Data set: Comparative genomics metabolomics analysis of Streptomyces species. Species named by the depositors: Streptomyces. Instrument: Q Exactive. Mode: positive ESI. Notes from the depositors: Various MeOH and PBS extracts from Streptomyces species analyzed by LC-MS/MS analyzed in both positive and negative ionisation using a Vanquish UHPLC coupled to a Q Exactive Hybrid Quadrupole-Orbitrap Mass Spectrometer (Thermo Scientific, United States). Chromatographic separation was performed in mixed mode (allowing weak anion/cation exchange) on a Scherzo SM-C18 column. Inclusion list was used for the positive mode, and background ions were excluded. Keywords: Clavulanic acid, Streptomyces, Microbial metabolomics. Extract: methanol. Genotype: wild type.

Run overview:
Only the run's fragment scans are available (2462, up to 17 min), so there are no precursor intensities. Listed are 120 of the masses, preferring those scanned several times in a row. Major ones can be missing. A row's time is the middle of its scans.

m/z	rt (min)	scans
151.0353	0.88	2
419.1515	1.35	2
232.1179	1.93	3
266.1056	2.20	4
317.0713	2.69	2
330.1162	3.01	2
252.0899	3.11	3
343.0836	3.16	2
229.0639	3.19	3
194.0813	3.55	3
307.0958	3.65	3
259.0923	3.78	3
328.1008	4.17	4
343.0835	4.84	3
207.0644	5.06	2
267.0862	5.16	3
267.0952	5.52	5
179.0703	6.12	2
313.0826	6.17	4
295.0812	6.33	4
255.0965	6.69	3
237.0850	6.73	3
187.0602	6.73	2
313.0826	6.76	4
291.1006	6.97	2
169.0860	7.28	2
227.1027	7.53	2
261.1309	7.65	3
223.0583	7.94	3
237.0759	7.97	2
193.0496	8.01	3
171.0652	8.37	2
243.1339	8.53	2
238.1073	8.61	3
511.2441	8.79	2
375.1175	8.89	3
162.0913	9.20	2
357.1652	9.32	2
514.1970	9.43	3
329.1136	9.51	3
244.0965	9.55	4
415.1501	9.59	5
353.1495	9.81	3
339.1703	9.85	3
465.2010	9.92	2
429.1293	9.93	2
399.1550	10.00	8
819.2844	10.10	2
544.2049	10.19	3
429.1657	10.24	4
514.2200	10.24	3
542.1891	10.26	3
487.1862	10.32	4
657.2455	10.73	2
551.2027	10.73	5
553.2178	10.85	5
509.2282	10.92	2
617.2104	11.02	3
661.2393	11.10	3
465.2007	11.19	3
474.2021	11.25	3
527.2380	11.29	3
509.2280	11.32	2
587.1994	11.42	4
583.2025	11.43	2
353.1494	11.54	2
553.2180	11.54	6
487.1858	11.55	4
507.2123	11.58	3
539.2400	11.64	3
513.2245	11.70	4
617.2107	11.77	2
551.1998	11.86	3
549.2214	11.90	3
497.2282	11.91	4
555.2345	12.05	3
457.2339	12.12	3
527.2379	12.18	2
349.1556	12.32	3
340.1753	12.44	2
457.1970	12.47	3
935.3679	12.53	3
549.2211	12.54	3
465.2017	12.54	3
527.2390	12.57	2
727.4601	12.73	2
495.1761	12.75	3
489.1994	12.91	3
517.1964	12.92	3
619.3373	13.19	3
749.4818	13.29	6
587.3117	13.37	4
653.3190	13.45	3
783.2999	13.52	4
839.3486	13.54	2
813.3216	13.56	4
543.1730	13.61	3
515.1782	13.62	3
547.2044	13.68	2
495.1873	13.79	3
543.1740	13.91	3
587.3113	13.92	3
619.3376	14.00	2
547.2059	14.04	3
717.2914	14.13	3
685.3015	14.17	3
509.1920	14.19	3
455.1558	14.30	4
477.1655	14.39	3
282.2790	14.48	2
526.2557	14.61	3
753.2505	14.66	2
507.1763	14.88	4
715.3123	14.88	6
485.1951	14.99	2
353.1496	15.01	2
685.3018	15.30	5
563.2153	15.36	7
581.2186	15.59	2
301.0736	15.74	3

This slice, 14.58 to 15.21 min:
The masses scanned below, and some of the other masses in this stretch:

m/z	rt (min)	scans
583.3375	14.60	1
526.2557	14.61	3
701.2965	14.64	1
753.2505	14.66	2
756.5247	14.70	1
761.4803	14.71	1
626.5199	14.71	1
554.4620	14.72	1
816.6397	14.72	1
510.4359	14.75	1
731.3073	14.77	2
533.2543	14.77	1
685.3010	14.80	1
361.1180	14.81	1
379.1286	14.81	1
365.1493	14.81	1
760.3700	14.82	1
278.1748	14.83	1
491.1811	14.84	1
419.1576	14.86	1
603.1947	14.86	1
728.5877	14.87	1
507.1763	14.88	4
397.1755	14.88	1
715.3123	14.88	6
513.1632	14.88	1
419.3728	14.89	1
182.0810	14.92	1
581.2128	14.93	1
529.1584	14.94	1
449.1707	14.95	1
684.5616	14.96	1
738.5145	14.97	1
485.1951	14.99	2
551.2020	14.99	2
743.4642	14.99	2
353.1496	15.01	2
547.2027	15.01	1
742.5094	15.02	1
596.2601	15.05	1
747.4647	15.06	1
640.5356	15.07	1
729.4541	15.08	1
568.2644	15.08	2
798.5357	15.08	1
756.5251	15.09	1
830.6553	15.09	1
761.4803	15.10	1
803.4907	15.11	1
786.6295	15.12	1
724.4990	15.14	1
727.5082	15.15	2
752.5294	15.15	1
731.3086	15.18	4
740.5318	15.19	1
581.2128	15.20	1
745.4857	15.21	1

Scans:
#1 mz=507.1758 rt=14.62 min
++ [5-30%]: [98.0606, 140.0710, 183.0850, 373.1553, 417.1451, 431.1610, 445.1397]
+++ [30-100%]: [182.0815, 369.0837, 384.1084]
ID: By mass alone: 140.0710 C7H10NO2+, 98.0606 C5H8NO+. Tentative formulas, best first: C19H31N4O10S+, score 0.20. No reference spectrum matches.

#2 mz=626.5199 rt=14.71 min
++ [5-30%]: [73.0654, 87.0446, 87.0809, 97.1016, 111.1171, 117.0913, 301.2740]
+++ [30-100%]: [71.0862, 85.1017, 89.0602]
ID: C33H72NO9+; most likely C33H68O9 as [M+NH4]+. No structure assigned. Likely class: Organooxygen compounds.
Peaks: 301.2740 C18H37O3+; 117.0913 C6H13O2+; 111.1171 C8H15+; 97.1016 C7H13+; 87.0809 C5H11O+; 87.0446 C4H7O2+; 85.1017 C6H13+; 73.0654 C4H9O+; 71.0862 C5H11+

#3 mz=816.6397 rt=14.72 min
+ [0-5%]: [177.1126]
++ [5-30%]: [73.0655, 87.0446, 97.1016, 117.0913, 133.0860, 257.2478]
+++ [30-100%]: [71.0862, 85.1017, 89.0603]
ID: C42H90NO13+; most likely C42H86O13 as [M+NH4]+. No structure assigned.
Candidates for C42H86O13 [M+NH4]+, with the chance of each: CCCCCCCCCCCCCCCCCCOCCOCCOCCOCCOCCOCCOCCOCCOCCOCCOCCOCCO, p=0.49; none of these, p=0.51
Peaks: 257.2478 C16H33O2+; 177.1126 C8H17O4+; 133.0860 C6H13O3+; 117.0913 C6H13O2+; 97.1016 C7H13+; 89.0603 C4H9O2+; 87.0446 C4H7O2+; 85.1017 C6H13+; 73.0655 C4H9O+; 71.0862 C5H11+

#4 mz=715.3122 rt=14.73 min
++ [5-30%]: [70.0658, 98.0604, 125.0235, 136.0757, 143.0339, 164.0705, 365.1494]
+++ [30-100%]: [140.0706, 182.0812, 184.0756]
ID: By mass alone: 143.0339 C6H7O4+, 140.0706 C7H10NO2+, 136.0757 C8H10NO+, 125.0235 C6H5O3+, 98.0604 C5H8NO+. Tentative formulas, best first: C29H51N2O18+, score 0.14. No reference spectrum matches.

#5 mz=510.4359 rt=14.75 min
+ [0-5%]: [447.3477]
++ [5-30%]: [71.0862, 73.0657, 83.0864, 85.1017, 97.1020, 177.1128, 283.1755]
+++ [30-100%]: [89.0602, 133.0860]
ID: C27H60NO7+; most likely C27H56O7 as [M+NH4]+. No structure assigned. Likely class: Organooxygen compounds.
Candidates for C27H56O7 [M+NH4]+, with the chance of each: CCCCCCCCCCCCCCCOCCOCCOCCOCCOCCOCCO, p=0.50; none of these, p=0.50
Peaks: 283.1755 C12H27O7+; 97.1020 C7H13+; 85.1017 C6H13+; 83.0864 C6H11+; 73.0657 C4H9O+; 71.0862 C5H11+

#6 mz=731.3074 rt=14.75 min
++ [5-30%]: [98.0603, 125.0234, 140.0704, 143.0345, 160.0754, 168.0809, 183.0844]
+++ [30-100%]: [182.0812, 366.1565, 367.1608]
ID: Possibly a dimer of the ion at 366.1565. By mass alone: 143.0345 C6H7O4+, 125.0234 C6H5O3+, 98.0603 C5H8NO+. No formula scored well. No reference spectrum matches.

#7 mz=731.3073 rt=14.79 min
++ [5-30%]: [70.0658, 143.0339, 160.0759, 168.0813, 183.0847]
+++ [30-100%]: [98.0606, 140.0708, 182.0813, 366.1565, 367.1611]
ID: By mass alone: 143.0339 C6H7O4+, 140.0708 C7H10NO2+, 98.0606 C5H8NO+. No formula scored well. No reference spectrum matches.

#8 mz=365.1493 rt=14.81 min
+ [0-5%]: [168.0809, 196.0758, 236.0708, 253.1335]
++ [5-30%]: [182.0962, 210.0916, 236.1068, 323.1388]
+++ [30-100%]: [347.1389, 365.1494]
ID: Composition C21H21N2O4+; not identified further.
Peaks: 365.1494 C21H21N2O4+ precursor; 347.1389 C21H19N2O3+; 323.1388 C19H19N2O3+; 253.1335 C16H17N2O+; 236.1068 C16H14NO+; 236.0708 C15H10NO2+; 210.0916 C14H12NO+; 196.0758 C13H10NO+; 182.0962 C13H12N+; 168.0809 C12H10N+

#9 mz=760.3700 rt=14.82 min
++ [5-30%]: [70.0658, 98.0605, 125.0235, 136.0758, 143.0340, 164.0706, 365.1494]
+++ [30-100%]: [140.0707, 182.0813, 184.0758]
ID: By mass alone: 143.0340 C6H7O4+, 140.0707 C7H10NO2+, 136.0758 C8H10NO+, 125.0235 C6H5O3+, 98.0605 C5H8NO+. No formula scored well. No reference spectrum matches.

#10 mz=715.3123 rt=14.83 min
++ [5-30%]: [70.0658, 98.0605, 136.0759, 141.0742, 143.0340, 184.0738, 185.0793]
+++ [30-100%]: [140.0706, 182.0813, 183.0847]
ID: By mass alone: 143.0340 C6H7O4+, 140.0706 C7H10NO2+, 136.0759 C8H10NO+, 98.0605 C5H8NO+. No formula scored well. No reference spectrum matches.

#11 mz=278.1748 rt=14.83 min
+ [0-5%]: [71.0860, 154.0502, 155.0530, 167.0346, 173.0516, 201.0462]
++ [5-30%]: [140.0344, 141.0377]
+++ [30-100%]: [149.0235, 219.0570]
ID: Ion formula probably C16H24NO3+.
Peaks: 149.0235 C8H5O3+; 140.0344 C6H6NO3+

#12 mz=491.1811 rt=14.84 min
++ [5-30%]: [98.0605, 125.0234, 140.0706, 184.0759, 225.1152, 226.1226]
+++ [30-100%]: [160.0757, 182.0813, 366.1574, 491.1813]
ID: C27H27N2O7+; most likely C27H26N2O7 as [M+H]+. No structure assigned.
Peaks: 491.1813 C27H27N2O7+ precursor; 366.1574 C21H22N2O4+•; 226.1226 C15H16NO+; 184.0759 C12H10NO+; 182.0813 C9H12NO3+; 160.0757 C10H10NO+; 140.0706 C7H10NO2+; 125.0234 C6H5O3+; 98.0605 C5H8NO+

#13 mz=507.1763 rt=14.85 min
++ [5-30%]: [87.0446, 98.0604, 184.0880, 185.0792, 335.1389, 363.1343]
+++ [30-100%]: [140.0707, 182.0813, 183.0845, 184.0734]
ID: By mass alone: 140.0707 C7H10NO2+, 98.0604 C5H8NO+, 87.0446 C4H7O2+. No formula scored well. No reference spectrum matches.

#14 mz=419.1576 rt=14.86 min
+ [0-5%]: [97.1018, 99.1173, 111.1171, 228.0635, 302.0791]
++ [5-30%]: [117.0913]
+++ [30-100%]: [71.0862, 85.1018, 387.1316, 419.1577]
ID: C22H24N2NaO5+; most likely C22H24N2O5 as [M+Na]+. No structure assigned. This ion alone may not settle the call.
Peaks: 419.1577 C22H24N2NaO5+ precursor; 387.1316 C21H20N2NaO4+; 117.0913 C6H13O2+; 99.1173 C7H15+; 97.1018 C7H13+; 85.1018 C6H13+; 71.0862 C5H11+

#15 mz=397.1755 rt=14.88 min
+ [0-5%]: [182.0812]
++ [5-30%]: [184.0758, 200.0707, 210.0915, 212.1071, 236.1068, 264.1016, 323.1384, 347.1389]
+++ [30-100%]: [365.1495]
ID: Elutes with scan 14, and together they fit one molecule, C22H24N2O5, as [M+Na]+ there and [M+H]+ here. So this ion is probably C22H25N2O5+.
Peaks: 365.1495 C21H21N2O4+; 347.1389 C21H19N2O3+; 264.1016 C17H14NO2+; 236.1068 C16H14NO+; 212.1071 C14H14NO+; 210.0915 C14H12NO+; 200.0707 C12H10NO2+; 184.0758 C12H10NO+; 182.0812 C9H12NO3+

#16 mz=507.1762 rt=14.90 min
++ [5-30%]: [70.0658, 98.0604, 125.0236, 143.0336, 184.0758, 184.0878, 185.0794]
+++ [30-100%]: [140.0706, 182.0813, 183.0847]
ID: By mass alone: 140.0706 C7H10NO2+, 125.0236 C6H5O3+, 98.0604 C5H8NO+. No formula scored well. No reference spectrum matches.

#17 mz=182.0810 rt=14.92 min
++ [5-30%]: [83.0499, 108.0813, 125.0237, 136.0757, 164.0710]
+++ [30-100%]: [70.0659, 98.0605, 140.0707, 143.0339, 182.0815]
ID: Composition C9H12NO3+; not identified further.
Peaks: 182.0815 C9H12NO3+ precursor; 164.0710 C9H10NO2+; 140.0707 C7H10NO2+; 136.0757 C8H10NO+; 125.0237 C6H5O3+; 108.0813 C7H10N+; 98.0605 C5H8NO+; 83.0499 C5H7O+; 70.0659 C4H8N+

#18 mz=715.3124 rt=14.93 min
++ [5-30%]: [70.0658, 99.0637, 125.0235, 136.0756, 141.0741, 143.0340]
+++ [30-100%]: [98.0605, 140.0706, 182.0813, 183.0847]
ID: By mass alone: 143.0340 C6H7O4+, 140.0706 C7H10NO2+, 136.0756 C8H10NO+, 125.0235 C6H5O3+, 98.0605 C5H8NO+. Often a marker: 136.0756 (tyrosine immonium); isomers are possible. No formula scored well. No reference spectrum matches.

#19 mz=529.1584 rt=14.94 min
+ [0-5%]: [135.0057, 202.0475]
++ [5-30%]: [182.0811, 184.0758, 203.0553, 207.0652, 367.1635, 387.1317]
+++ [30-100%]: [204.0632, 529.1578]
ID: No formula scored well. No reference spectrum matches.

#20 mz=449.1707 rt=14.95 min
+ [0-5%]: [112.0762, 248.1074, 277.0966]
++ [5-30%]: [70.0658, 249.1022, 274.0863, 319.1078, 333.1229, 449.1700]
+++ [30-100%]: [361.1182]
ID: C25H25N2O6+; most likely C25H24N2O6 as [M+H]+. No structure assigned.
Peaks: 449.1700 C25H25N2O6+ precursor; 361.1182 C21H17N2O4+; 319.1078 C19H15N2O3+; 274.0863 C18H12NO2+; 249.1022 C16H13N2O+; 112.0762 C6H10NO+; 70.0658 C4H8N+

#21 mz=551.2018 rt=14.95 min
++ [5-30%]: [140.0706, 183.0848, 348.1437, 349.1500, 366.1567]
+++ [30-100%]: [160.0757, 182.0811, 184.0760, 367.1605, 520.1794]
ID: By mass alone: 160.0757 C10H10NO+, 140.0706 C7H10NO2+. No formula scored well. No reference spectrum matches.

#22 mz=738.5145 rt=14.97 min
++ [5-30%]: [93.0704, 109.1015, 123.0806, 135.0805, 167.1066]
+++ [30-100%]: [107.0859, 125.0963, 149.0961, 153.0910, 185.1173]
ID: C41H72NO10+; most likely C41H68O10 as [M+NH4]+. No structure assigned.
Peaks: 185.1173 C10H17O3+; 167.1066 C10H15O2+; 153.0910 C9H13O2+; 149.0961 C10H13O+; 135.0805 C9H11O+; 125.0963 C8H13O+; 123.0806 C8H11O+; 109.1015 C8H13+; 107.0859 C8H11+; 93.0704 C7H9+

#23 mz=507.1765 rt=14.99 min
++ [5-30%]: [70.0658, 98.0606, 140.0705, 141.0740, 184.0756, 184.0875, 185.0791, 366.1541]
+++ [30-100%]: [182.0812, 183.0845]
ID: By mass alone: 140.0705 C7H10NO2+, 98.0606 C5H8NO+. No formula scored well. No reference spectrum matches.

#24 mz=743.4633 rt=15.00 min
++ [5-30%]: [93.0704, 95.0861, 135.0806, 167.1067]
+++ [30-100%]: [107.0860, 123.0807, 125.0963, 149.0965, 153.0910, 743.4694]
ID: By mass alone: 149.0965 C10H13O+, 135.0806 C9H11O+, 125.0963 C8H13O+, 123.0807 C8H11O+, 107.0860 C8H11+, 95.0861 C7H11+, 93.0704 C7H9+. Tentative formulas, best first: C45H63N2O7+, score 0.19. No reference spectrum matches.

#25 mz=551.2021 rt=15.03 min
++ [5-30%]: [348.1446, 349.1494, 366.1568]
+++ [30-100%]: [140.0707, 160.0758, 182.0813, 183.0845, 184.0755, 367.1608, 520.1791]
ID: By mass alone: 140.0707 C7H10NO2+. No formula scored well. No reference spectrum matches.

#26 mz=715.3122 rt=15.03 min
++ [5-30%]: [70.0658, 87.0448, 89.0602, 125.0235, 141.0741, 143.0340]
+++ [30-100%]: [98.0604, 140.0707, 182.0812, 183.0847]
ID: By mass alone: 143.0340 C6H7O4+, 140.0707 C7H10NO2+, 125.0235 C6H5O3+, 98.0604 C5H8NO+, 89.0602 C4H9O2+. Often a marker: 89.0602 (polyethylene glycol unit); isomers are possible. No formula scored well. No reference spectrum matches.

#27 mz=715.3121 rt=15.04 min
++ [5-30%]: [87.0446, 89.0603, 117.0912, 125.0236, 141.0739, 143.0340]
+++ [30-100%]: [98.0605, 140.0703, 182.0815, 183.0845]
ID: By mass alone: 143.0340 C6H7O4+, 125.0236 C6H5O3+, 117.0912 C6H13O2+, 98.0605 C5H8NO+, 89.0603 C4H9O2+, 87.0446 C4H7O2+. Often a marker: 89.0603 (polyethylene glycol unit); isomers are possible. No formula scored well. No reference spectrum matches.

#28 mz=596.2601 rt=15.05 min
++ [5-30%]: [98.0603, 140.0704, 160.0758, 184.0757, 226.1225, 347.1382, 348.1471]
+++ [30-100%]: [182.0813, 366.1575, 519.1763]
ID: By mass alone: 160.0758 C10H10NO+, 140.0704 C7H10NO2+, 98.0603 C5H8NO+. No formula scored well. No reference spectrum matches.

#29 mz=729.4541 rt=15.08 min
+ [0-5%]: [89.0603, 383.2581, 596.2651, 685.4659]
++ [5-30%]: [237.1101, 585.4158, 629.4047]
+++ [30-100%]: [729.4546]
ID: Mass differences fit CO2 to 685.4659. By mass alone: 89.0603 C4H9O2+. Often a marker: 89.0603 (polyethylene glycol unit); isomers are possible. Tentative formulas, best first: C40H66NaO10+, score 0.36. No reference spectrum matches.

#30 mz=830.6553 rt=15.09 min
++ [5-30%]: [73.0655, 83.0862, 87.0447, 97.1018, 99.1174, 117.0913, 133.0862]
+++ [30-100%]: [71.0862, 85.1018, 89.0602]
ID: Ion formula probably C43H92NO13+.
Peaks: 133.0862 C6H13O3+; 117.0913 C6H13O2+; 99.1174 C7H15+; 97.1018 C7H13+; 89.0602 C4H9O2+; 87.0447 C4H7O2+; 85.1018 C6H13+; 83.0862 C6H11+; 73.0655 C4H9O+; 71.0862 C5H11+

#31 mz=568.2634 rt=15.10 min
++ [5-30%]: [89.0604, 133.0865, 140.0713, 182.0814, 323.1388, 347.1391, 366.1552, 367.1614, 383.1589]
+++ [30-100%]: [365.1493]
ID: By mass alone: 140.0713 C7H10NO2+, 133.0865 C6H13O3+, 89.0604 C4H9O2+. Often a marker: 89.0604 (polyethylene glycol unit); isomers are possible. No formula scored well. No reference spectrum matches.

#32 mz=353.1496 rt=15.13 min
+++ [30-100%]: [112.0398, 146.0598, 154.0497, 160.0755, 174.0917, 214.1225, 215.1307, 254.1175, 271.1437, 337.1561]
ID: By mass alone: 112.0398 C5H6NO2+. No formula scored well. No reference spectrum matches.

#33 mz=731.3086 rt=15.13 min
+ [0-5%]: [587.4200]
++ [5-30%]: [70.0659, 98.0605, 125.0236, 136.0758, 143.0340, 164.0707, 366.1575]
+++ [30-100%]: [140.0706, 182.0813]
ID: By mass alone: 143.0340 C6H7O4+, 140.0706 C7H10NO2+, 136.0758 C8H10NO+, 125.0236 C6H5O3+, 98.0605 C5H8NO+. No formula scored well. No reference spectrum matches.

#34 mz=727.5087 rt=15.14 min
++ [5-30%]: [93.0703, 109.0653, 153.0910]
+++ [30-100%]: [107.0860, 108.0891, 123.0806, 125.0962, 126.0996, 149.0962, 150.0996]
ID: By mass alone: 149.0962 C10H13O+, 125.0962 C8H13O+, 123.0806 C8H11O+, 109.0653 C7H9O+, 107.0860 C8H11+, 93.0703 C7H9+. Tentative formulas, best first: C51H67O3+, score 0.28. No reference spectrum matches.

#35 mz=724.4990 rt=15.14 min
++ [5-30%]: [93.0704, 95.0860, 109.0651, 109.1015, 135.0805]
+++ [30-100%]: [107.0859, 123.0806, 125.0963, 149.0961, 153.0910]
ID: C40H70NO10+; most likely C40H66O10 as [M+NH4]+. No structure assigned.
Candidates for C40H66O10 [M+NH4]+, with the chance of each: COC1CC(CC2CCC(C)C(C(C)C(=O)O)O2)OC2(OC(C)(C3CCC(C)(C4OC(C5OC(C=O)C(C)CC5C)CC4C)O3)CC2C)C1C, p=0.45; none of these, p=0.55
Peaks: 153.0910 C9H13O2+; 149.0961 C10H13O+; 135.0805 C9H11O+; 125.0963 C8H13O+; 123.0806 C8H11O+; 109.1015 C8H13+; 109.0651 C7H9O+; 107.0859 C8H11+; 95.0860 C7H11+; 93.0704 C7H9+

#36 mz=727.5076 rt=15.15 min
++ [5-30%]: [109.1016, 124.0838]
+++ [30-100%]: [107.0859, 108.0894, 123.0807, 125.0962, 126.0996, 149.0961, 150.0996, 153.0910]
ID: By mass alone: 149.0961 C10H13O+, 125.0962 C8H13O+, 123.0807 C8H11O+, 109.1016 C8H13+, 107.0859 C8H11+. Tentative formulas, best first: C51H67O3+, score 0.13. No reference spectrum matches.

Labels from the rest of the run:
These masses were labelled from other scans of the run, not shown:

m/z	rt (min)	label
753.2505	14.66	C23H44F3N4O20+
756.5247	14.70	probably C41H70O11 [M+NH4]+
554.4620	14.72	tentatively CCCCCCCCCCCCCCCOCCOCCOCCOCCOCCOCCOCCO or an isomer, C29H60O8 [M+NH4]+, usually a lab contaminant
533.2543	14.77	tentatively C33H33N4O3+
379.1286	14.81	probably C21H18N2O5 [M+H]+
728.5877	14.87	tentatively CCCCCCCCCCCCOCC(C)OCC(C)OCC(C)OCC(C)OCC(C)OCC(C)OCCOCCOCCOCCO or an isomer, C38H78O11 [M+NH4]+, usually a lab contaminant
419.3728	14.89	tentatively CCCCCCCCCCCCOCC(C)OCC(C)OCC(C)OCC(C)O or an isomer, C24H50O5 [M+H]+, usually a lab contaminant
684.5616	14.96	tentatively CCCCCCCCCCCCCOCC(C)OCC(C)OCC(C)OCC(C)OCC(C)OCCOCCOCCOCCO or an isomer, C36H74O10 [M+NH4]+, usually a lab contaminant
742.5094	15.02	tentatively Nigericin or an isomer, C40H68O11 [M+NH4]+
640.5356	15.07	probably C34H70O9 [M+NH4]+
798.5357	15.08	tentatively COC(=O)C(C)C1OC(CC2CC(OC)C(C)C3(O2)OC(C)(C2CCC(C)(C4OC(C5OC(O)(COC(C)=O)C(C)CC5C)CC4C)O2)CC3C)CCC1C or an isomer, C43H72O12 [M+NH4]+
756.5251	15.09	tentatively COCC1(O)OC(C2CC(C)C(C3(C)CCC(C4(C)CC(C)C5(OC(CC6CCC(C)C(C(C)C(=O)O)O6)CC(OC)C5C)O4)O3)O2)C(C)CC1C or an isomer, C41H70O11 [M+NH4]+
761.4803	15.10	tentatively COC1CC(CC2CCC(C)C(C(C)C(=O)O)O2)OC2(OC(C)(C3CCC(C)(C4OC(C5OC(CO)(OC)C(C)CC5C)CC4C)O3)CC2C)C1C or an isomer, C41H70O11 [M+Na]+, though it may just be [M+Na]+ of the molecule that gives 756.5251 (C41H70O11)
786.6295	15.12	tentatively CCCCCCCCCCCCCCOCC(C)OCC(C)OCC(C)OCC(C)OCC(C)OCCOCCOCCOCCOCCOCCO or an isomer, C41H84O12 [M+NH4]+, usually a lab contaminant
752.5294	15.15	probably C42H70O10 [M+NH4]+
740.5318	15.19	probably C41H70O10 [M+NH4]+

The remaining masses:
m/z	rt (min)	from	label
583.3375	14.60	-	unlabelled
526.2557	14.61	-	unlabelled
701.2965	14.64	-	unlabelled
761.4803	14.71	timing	probably [M+Na]+ of the molecule that gives 756.5247 (C41H70O11)
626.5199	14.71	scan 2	probably C33H68O9 [M+NH4]+
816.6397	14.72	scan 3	probably C42H86O13 [M+NH4]+
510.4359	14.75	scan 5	probably C27H56O7 [M+NH4]+
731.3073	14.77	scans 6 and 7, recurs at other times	unlabelled (perhaps background, or a peak's tail)
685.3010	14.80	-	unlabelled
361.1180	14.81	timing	probably [M+H-H2O]+ of the molecule that gives 379.1286 (C21H18N2O5)
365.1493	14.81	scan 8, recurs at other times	C21H21N2O4+ (perhaps background, or a peak's tail)
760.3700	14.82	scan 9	unlabelled
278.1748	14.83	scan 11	tentatively C16H24NO3+
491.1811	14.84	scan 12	probably C27H26N2O7 [M+H]+
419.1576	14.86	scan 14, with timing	probably [M+Na]+ of the molecule that gives 397.1755 (C22H24N2O5)
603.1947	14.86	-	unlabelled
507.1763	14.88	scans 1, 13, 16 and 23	unlabelled
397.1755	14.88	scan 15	probably C22H24N2O5 [M+H]+
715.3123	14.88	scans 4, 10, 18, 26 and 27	unlabelled
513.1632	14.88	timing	probably [M+Na]+ of the molecule that gives 491.1811 (C27H26N2O7)
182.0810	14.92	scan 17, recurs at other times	C9H12NO3+ (perhaps background, or a peak's tail)
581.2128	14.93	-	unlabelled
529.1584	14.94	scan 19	unlabelled
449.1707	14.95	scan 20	probably C25H24N2O6 [M+H]+
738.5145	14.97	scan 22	probably C41H68O10 [M+NH4]+
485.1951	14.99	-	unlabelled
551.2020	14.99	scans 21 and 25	unlabelled
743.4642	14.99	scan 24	unlabelled
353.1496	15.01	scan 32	unlabelled
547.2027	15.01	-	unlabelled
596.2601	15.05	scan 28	unlabelled
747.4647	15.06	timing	probably [M+Na]+ of the molecule that gives 742.5094 (tentatively Nigericin or an isomer)
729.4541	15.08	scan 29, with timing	probably [M+Na]+ of the molecule that gives 724.4990 (C40H66O10)
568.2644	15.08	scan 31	unlabelled
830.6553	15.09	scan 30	tentatively C43H92NO13+
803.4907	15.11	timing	probably [M+Na]+ of the molecule that gives 798.5357 (C43H72O12)
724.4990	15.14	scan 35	probably C40H66O10 [M+NH4]+
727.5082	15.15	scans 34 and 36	unlabelled
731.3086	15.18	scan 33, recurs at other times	unlabelled (perhaps background, or a peak's tail)
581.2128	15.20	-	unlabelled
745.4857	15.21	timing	probably [M+Na]+ of the molecule that gives 740.5318 (C41H70O10)

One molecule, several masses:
- At 14.70 min, 2 masses probably come from one molecule, C41H70O11: 756.5247 [M+NH4]+ and 761.4803 [M+Na]+.
- At 14.81 min, 2 masses probably come from one molecule, C21H18N2O5: 379.1286 [M+H]+ and 361.1180 [M+H-H2O]+.
- At 14.84 min, 2 masses probably come from one molecule, C27H26N2O7: 491.1811 [M+H]+ and 513.1632 [M+Na]+.
- At 14.88 min, 2 masses probably come from one molecule, C22H24N2O5: 397.1755 [M+H]+ and 419.1576 [M+Na]+.
- At 15.02 min, 2 masses probably come from one molecule, tentatively Nigericin or an isomer (C40H68O11): 742.5094 [M+NH4]+ and 747.4647 [M+Na]+.
- At 15.08 min, 2 masses probably come from one molecule, tentatively COC(=O)C(C)C1OC(CC2CC(OC)C(C)C3(O2)OC(C)(C2CCC(C)(C4OC(C5OC(O)(COC(C)=O)C(C)CC5C)CC4C)O2)CC3C)CCC1C or an isomer (C43H72O12): 798.5357 [M+NH4]+ and 803.4907 [M+Na]+.
- At 15.14 min, 2 masses probably come from one molecule, C40H66O10: 724.4990 [M+NH4]+ and 729.4541 [M+Na]+.
- At 15.19 min, 2 masses probably come from one molecule, C41H70O10: 740.5318 [M+NH4]+ and 745.4857 [M+Na]+.